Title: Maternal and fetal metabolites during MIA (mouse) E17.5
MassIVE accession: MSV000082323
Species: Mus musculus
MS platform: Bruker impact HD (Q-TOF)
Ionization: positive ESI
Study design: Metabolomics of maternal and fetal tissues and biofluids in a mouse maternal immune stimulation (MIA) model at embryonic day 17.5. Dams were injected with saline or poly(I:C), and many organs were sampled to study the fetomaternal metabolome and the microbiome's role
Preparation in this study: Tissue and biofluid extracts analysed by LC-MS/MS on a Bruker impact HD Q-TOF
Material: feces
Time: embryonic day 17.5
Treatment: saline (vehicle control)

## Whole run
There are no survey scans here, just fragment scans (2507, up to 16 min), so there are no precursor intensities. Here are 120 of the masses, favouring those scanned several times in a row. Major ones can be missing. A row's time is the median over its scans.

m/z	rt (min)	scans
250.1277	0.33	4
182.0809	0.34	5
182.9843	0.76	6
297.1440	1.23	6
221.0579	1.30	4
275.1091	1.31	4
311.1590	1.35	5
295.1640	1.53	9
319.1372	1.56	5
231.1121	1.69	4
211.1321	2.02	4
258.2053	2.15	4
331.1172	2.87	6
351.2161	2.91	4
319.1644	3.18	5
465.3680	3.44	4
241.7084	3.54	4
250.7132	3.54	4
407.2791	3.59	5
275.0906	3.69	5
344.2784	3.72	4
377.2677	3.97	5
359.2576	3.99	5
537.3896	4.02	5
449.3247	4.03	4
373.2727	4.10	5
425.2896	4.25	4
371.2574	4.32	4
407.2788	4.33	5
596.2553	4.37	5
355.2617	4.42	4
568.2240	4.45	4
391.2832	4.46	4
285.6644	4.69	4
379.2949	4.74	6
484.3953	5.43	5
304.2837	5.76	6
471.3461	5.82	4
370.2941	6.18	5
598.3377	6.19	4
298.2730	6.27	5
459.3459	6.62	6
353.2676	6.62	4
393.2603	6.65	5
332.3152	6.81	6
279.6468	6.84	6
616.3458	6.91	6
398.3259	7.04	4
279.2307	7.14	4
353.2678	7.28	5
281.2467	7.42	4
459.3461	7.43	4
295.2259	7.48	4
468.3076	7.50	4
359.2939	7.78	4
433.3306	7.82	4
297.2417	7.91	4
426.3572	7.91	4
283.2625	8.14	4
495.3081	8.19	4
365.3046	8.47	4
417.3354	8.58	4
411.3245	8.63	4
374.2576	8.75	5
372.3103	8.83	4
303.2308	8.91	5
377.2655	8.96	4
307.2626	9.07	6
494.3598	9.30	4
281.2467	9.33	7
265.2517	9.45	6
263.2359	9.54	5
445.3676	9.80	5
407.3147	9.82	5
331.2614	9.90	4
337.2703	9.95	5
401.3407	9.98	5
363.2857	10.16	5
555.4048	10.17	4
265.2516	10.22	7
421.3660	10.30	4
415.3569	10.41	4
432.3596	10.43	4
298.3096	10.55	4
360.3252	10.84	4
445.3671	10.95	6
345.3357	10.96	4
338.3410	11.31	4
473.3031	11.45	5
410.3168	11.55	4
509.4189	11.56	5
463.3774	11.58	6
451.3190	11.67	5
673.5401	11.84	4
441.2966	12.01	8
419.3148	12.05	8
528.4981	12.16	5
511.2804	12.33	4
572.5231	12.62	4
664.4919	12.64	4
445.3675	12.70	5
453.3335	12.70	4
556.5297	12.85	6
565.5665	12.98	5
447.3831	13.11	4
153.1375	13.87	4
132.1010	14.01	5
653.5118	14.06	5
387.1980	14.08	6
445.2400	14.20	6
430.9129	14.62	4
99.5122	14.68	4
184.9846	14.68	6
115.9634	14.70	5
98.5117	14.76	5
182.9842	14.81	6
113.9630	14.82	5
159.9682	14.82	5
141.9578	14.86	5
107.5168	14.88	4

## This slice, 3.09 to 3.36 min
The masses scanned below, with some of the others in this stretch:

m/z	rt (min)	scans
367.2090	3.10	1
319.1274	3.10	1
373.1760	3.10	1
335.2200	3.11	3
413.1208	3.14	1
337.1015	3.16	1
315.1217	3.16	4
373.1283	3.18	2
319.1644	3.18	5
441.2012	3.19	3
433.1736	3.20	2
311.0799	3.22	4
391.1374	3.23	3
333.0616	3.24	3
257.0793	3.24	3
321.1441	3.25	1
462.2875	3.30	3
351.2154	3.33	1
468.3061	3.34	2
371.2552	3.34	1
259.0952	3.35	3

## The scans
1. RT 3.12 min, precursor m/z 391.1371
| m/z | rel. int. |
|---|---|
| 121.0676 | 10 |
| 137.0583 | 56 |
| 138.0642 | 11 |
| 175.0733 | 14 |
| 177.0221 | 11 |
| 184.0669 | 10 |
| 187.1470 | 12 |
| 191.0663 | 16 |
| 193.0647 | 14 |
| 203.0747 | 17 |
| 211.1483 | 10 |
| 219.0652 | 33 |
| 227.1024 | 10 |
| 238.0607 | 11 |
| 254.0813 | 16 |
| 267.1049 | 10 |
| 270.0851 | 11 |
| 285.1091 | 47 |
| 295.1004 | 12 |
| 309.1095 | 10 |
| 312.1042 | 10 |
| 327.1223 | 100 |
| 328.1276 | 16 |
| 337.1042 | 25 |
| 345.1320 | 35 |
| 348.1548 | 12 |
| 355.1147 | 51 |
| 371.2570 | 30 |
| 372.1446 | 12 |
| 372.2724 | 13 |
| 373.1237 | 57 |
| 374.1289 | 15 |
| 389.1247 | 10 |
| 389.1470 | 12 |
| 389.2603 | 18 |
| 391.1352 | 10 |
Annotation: Composition C20H23O8+; not identified further.

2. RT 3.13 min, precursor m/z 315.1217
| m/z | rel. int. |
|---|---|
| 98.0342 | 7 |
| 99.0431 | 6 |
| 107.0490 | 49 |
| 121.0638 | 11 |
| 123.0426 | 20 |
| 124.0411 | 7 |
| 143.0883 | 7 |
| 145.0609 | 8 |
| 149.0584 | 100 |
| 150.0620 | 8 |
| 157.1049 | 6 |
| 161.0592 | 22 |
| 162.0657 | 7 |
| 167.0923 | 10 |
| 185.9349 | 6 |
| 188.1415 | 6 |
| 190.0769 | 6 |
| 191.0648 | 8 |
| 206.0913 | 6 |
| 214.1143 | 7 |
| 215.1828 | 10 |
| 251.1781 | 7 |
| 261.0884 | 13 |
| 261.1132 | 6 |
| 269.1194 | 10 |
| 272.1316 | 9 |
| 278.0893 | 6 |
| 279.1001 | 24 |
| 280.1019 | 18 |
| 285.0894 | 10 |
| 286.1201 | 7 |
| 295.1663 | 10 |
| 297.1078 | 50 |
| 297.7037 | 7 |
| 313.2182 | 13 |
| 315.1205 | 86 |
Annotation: C18H19O5+; most likely C18H18O5 as [M+H]+. No structure assigned. Confidence 0.84.
Chance of each structure for C18H18O5 [M+H]+:
  2'-Hydroxyenterolactone, O=C1OCC(Cc2cccc(O)c2O)C1Cc1cccc(O)c1, p=0.20
  4'-Hydroxyenterolactone, O=C1OCC(Cc2ccc(O)c(O)c2)C1Cc1cccc(O)c1, p=0.14
  6'-Hydroxyenterolactone, O=C1OCC(Cc2cc(O)ccc2O)C1Cc1cccc(O)c1, p=0.04
  not listed, p=0.62
Peaks:
  315.1205 = precursor
  279.1001 = C18H15O3+ loss of 2 H2O
  161.0592 = C10H9O2+
  149.0584 = C9H9O2+
  123.0426 = C7H7O2+
  121.0638 = C8H9O+
  107.0490 = C7H7O+
  99.0431 = C5H7O2+

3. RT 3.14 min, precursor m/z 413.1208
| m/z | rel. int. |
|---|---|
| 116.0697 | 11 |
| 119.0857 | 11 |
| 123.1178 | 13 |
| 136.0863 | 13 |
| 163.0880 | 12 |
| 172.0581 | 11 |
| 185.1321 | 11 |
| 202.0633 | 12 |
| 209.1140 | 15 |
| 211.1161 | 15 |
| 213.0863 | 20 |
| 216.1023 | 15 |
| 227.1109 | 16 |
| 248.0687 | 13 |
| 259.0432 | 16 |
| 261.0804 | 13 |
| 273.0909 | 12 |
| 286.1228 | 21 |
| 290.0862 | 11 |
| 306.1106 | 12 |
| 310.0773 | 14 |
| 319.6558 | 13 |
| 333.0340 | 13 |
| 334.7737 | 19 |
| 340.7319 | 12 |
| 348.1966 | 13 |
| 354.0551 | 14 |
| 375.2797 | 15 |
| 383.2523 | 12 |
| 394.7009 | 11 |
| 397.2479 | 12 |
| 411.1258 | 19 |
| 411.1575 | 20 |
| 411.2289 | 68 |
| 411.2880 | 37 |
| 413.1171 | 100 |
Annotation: Small ions: 136.0863 C7H10N3+, 119.0857 C9H11+, 116.0697 C5H10NO2+.

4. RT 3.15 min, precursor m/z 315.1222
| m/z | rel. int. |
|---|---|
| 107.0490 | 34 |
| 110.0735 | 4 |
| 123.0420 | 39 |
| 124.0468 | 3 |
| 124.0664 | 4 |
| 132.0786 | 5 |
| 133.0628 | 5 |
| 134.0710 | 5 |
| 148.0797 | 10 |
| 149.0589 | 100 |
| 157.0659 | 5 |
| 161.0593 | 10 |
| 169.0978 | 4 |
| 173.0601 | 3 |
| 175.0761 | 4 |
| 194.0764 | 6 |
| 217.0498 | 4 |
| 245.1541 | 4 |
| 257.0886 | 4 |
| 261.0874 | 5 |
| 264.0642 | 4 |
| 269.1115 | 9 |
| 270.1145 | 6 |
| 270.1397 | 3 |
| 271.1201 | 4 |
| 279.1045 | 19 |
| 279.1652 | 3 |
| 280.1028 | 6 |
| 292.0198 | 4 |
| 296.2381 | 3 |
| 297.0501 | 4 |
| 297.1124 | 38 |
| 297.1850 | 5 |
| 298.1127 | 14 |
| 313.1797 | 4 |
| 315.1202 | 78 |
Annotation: C18H19O5+; most likely C18H18O5 as [M+H]+. No structure assigned. A better scan would help confirm this. Confidence 0.79.
Chance of each structure for C18H18O5 [M+H]+:
  2'-Hydroxyenterolactone, O=C1OCC(Cc2cccc(O)c2O)C1Cc1cccc(O)c1, p=0.18
  5-Hydroxyenterolactone, O=C1OCC(Cc2cccc(O)c2)C1Cc1cc(O)cc(O)c1, p=0.07
  6-Hydroxyenterolactone, O=C1OCC(Cc2cccc(O)c2)C1Cc1cc(O)ccc1O, p=0.06
  6'-Hydroxyenterolactone, O=C1OCC(Cc2cc(O)ccc2O)C1Cc1cccc(O)c1, p=0.04
  not listed, p=0.65
Peaks:
  315.1202 = precursor
  297.1124 = C18H17O4+ loss of H2O
  161.0593 = C10H9O2+
  149.0589 = C9H9O2+
  107.0490 = C7H7O+

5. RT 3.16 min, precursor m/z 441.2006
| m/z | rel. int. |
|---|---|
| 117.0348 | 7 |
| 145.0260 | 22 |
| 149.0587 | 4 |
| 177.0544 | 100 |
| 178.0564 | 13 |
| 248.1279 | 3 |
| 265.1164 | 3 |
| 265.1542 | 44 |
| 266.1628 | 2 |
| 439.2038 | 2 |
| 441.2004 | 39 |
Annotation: [M+H]+ of C24H28N2O6: Diferuloyl putrescine, COc1cc(C=CC(=O)NCCCCNC(=O)C=Cc2ccc(O)c(OC)c2)ccc1O. Confidence 0.92. Likely class: Cinnamic acids and derivatives.
Chance of each structure for C24H28N2O6 [M+H]+:
  Diferuloyl putrescine, COc1cc(C=CC(=O)NCCCCNC(=O)C=Cc2ccc(O)c(OC)c2)ccc1O, p=0.92
  not listed, p=0.08
Peaks:
  441.2004 = precursor
  265.1542 = C14H21N2O3+
  177.0544 = C10H9O3+ feruloyl acylium
  149.0587 = C9H9O2+

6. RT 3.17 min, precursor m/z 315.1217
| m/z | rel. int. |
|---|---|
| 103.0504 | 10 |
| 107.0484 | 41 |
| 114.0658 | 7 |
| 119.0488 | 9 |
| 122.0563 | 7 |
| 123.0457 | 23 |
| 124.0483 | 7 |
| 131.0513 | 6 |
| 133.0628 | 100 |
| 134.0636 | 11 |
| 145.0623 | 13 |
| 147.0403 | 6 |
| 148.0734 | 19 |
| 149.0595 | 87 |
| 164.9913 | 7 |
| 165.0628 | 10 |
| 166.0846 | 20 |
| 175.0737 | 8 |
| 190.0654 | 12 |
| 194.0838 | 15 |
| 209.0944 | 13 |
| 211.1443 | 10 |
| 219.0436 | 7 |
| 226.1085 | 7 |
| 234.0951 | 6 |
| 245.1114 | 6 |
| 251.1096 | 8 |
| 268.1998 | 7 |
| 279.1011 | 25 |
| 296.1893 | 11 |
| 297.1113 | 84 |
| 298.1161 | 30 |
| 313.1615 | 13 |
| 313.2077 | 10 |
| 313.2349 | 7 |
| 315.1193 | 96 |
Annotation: Mass differences fit H2O to 297.1113, 2 H2O to 279.1011. Small ions: 114.0658 C4H8N3O+. Ranked ion formulas (unconfirmed): C11H19N6O3S+, score 0.14.

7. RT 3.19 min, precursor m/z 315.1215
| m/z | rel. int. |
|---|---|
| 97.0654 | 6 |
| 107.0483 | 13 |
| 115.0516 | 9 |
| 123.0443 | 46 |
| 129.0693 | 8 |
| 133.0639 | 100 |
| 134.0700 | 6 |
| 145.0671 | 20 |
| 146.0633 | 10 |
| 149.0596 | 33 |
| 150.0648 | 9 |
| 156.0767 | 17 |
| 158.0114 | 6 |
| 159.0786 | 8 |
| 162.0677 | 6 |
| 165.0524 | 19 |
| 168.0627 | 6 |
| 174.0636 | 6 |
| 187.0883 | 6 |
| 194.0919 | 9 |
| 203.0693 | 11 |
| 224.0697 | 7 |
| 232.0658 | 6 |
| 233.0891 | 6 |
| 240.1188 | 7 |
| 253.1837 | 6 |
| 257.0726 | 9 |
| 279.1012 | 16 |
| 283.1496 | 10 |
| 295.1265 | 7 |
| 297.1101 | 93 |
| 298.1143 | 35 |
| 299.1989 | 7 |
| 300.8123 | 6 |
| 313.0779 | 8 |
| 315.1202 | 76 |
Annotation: C18H19O5+; most likely C18H18O5 as [M+H]+. No structure assigned. Confidence 0.83. Likely class: Furanoid lignans.
Chance of each structure for C18H18O5 [M+H]+:
  2-Hydroxyenterolactone, O=C1OCC(Cc2cccc(O)c2)C1Cc1cccc(O)c1O, p=0.14
  6-Hydroxyenterolactone, O=C1OCC(Cc2cccc(O)c2)C1Cc1cc(O)ccc1O, p=0.12
  5-Hydroxyenterolactone, O=C1OCC(Cc2cccc(O)c2)C1Cc1cc(O)cc(O)c1, p=0.10
  4-Hydroxyenterolactone, O=C1OCC(Cc2cccc(O)c2)C1Cc1ccc(O)c(O)c1, p=0.09
  2'-Hydroxyenterolactone, O=C1OCC(Cc2cccc(O)c2O)C1Cc1cccc(O)c1, p=0.06
  not listed, p=0.49
Peaks:
  315.1202 = precursor
  297.1101 = C18H17O4+ loss of H2O
  279.1012 = C18H15O3+ loss of 2 H2O
  203.0693 = C12H11O3+
  149.0596 = C9H9O2+
  133.0639 = C9H9O+
  129.0693 = C10H9+
  123.0443 = C7H7O2+
  107.0483 = C7H7O+
  97.0654 = C6H9O+

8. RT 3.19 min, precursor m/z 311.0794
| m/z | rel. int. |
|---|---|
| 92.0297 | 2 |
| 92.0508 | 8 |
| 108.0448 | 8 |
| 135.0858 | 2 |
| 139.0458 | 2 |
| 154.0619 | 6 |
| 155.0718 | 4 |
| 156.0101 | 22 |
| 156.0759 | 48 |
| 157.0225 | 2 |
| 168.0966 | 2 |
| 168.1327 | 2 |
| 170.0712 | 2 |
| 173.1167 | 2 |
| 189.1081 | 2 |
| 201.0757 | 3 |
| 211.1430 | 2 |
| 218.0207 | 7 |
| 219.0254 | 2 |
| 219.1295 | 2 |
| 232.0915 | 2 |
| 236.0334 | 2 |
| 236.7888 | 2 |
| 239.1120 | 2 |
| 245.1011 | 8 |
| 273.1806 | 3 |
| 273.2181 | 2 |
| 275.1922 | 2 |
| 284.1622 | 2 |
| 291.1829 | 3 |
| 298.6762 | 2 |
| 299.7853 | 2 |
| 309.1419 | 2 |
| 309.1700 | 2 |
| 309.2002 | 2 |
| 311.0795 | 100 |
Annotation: [M+H]+ of C12H14N4O4S; best candidate, uncertain: Sulfadimethoxine, COc1cc(NS(=O)(=O)c2ccc(N)cc2)nc(OC)n1. Confidence 0.52. Likely class: Benzene and substituted derivatives. A better scan would help confirm this.
Chance of each structure for C12H14N4O4S [M+H]+:
  Sulfadimethoxine, COc1cc(NS(=O)(=O)c2ccc(N)cc2)nc(OC)n1, p=0.52
  Sulfadoxine, COc1ncnc(NS(=O)(=O)c2ccc(N)cc2)c1OC, p=0.13
  sulphamoprine, COc1cc(OC)nc(NS(=O)(=O)c2ccc(N)cc2)n1, p=0.11
  not listed, p=0.24
Peaks:
  311.0795 = precursor
  201.0757 = C10H9N4O+
  156.0759 = C6H10N3O2+
  156.0101 = C6H6NO2S+
  154.0619 = C8H10O3+•
  108.0448 = C6H6NO+

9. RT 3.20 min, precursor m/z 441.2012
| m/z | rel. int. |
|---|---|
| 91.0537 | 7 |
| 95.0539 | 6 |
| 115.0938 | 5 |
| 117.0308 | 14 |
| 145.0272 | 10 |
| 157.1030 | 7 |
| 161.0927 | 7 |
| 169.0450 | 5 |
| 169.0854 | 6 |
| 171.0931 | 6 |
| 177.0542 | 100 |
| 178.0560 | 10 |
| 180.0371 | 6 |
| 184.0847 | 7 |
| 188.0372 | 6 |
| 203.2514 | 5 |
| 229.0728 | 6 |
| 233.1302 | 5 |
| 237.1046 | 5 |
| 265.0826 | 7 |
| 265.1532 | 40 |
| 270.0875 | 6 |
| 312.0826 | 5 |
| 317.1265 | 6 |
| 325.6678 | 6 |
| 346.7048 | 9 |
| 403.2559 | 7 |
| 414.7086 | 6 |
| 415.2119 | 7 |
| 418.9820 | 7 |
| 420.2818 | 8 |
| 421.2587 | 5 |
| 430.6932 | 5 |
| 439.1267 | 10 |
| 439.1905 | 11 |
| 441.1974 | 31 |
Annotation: Likely Diferuloyl putrescine, COc1cc(C=CC(=O)NCCCCNC(=O)C=Cc2ccc(O)c(OC)c2)ccc1O or a close isomer (C24H28N2O6, [M+H]+). Confidence 0.75.
Chance of each structure for C24H28N2O6 [M+H]+:
  Diferuloyl putrescine, COc1cc(C=CC(=O)NCCCCNC(=O)C=Cc2ccc(O)c(OC)c2)ccc1O, p=0.43
  COc1ccc(C=CC(=O)NCCCCNC(=O)C=Cc2ccc(OC)c(O)c2)cc1O, p=0.12
  not listed, p=0.45
Peaks:
  441.1974 = precursor
  265.1532 = C14H21N2O3+
  177.0542 = C10H9O3+
  169.0854 = C9H13O3+
  169.0450 = C3H9N2O6+
  145.0272 = C9H5O2+
  91.0537 = C7H7+

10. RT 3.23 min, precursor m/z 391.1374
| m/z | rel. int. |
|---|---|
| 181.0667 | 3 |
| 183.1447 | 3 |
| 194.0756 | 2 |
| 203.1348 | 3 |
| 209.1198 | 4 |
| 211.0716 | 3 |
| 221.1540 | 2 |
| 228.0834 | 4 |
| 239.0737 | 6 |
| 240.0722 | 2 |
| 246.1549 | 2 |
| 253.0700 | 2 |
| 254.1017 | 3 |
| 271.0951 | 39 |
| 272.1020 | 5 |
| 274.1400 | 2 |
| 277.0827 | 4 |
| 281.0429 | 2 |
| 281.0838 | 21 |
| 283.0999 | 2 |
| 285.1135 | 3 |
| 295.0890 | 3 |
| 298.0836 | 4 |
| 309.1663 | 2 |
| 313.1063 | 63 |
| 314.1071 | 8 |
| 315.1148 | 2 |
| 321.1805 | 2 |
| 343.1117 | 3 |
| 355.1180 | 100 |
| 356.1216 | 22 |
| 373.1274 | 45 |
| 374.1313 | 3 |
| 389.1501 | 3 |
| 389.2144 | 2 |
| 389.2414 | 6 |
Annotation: C20H23O8+; most likely C20H22O8 as [M+H]+. No structure assigned. Confidence 0.84.
Chance of each structure for C20H22O8 [M+H]+:
  COc1cc(CCC(=O)O)cc(-c2cc(CCC(=O)O)cc(OC)c2O)c1O, p=0.30
  COc1ccc(-c2c(CCC(=O)O)cc(OC)c(OC)c2OC)c(C(=O)O)c1, p=0.04
  not listed, p=0.66
Peaks:
  373.1274 = C20H21O7+ loss of H2O
  355.1180 = C20H19O6+ loss of 2 H2O
  313.1063 = C18H17O5+ loss of C2H6O3
  271.0951 = C16H15O4+

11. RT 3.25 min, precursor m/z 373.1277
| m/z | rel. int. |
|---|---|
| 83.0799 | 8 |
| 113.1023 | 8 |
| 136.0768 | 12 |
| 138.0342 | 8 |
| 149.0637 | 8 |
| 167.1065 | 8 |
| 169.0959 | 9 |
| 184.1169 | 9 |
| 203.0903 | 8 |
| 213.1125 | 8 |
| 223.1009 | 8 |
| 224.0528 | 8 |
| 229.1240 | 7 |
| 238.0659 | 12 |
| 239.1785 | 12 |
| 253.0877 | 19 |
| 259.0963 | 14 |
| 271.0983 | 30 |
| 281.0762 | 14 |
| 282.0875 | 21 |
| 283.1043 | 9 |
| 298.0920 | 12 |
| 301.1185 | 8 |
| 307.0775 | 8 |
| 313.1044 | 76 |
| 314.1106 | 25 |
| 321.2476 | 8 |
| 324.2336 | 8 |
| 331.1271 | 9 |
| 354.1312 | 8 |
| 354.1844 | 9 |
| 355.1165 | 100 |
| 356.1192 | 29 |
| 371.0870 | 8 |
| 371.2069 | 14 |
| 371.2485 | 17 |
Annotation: Elutes with scan 10, and together they fit one molecule, C20H22O8, as [M+H]+ there and [M+H-H2O]+ here. That would make the ion C20H21O7+.
Peaks:
  355.1165 = C20H19O6+ loss of H2O
  313.1044 = C18H17O5+ loss of C2H4O2
  282.0875 = C17H14O4+•
  259.0963 = C15H15O4+
  203.0903 = C9H15O5+
  167.1065 = C10H15O2+

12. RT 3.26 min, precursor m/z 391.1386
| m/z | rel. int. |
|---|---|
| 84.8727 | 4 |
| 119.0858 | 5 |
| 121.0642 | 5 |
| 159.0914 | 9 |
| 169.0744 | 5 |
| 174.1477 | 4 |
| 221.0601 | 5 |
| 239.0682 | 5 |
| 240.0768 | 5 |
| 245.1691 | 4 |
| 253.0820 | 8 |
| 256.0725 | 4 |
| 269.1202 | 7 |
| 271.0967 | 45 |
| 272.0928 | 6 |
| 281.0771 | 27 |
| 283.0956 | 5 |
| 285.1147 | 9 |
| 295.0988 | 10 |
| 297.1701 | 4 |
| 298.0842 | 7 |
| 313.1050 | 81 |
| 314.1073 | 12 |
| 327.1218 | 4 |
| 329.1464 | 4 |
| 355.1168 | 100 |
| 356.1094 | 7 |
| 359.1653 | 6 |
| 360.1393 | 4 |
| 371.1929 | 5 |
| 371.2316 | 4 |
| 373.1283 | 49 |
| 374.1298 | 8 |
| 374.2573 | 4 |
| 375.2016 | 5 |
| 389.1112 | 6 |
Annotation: Composition C20H23O8+; not identified further. A better scan would help confirm this. Confidence 0.93.
Peaks:
  373.1283 = C20H21O7+ loss of H2O
  355.1168 = C20H19O6+ loss of 2 H2O
  313.1050 = C18H17O5+ loss of C2H6O3
  283.0956 = C17H15O4+
  271.0967 = C16H15O4+
  239.0682 = C15H11O3+
  121.0642 = C8H9O+
  119.0858 = C9H11+

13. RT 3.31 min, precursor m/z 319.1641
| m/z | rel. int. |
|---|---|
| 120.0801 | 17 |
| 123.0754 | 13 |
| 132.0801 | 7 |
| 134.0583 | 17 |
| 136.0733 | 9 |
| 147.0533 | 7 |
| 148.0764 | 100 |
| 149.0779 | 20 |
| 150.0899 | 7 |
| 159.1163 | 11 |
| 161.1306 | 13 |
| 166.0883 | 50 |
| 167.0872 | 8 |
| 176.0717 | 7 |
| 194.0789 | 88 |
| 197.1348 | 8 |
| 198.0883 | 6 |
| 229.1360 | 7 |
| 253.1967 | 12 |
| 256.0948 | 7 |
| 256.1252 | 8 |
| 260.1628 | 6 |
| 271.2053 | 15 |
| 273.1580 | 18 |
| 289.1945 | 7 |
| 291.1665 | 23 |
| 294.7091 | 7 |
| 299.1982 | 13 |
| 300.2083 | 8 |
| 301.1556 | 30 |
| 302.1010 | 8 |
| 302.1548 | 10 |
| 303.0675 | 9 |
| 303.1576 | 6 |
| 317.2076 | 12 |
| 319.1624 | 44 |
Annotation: Composition C17H23N2O4+; not identified further. A better scan would help confirm this.

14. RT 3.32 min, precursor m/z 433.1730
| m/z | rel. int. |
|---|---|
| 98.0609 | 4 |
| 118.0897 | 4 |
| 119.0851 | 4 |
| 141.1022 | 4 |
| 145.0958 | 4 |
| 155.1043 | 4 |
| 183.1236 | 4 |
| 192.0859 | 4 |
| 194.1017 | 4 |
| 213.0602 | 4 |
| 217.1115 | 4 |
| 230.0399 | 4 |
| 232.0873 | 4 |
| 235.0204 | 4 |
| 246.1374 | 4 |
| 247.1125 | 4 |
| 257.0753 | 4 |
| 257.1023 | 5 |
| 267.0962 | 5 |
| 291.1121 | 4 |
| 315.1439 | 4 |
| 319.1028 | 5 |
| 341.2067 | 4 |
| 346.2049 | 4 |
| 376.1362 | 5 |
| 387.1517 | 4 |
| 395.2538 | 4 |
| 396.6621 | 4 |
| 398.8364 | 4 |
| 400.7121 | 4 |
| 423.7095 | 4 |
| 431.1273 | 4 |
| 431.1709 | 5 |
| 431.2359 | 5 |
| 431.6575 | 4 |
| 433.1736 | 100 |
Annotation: Composition C23H26N2NaO5+; not identified further. This ion alone may not settle the call.

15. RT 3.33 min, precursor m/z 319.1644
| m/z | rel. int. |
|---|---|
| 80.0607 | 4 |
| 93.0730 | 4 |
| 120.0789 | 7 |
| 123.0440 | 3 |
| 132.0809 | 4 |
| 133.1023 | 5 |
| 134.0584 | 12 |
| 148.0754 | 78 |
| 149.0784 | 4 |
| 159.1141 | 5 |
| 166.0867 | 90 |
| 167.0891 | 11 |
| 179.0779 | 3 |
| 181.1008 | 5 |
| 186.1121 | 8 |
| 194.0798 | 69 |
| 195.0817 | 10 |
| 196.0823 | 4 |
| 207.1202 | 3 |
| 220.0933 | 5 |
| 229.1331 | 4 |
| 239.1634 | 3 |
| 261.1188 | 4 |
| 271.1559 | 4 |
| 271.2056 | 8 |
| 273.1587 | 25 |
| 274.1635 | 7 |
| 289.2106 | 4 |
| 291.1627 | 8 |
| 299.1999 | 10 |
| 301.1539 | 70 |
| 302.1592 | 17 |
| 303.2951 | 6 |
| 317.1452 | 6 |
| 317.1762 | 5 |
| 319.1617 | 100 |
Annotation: Mass differences fit H2O to 301.1539, CH2O2 to 273.1587.

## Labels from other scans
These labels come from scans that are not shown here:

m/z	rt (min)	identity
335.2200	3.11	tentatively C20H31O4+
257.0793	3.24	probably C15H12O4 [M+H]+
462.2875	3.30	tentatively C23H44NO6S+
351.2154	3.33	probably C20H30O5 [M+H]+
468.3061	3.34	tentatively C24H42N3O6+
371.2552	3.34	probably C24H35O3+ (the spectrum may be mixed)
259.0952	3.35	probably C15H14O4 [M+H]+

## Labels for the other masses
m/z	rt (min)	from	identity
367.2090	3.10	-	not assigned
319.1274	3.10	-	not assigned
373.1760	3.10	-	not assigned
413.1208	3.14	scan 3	not assigned
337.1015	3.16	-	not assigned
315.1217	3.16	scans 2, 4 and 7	probably C18H18O5 [M+H]+
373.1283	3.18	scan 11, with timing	probably [M+H-H2O]+ of the molecule that gives 391.1374 (C20H22O8)
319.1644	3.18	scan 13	probably C17H23N2O4+
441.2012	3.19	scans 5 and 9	Diferuloyl putrescine, C24H28N2O6 [M+H]+
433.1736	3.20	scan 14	probably C23H26N2NaO5+
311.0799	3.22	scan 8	tentatively Sulfadimethoxine, C12H14N4O4S [M+H]+, often an added standard
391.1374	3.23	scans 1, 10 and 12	probably C20H22O8 [M+H]+
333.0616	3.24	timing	probably [M+Na]+ of the molecule that gives 311.0799 (tentatively Sulfadimethoxine), often an added standard
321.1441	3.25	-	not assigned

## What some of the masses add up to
- At 3.22 min, 2 masses probably come from one molecule, tentatively Sulfadimethoxine (C12H14N4O4S), often an added standard: 311.0799 [M+H]+ and 333.0616 [M+Na]+.
- At 3.23 min, 2 masses probably come from one molecule, C20H22O8: 391.1374 [M+H]+ and 373.1283 [M+H-H2O]+.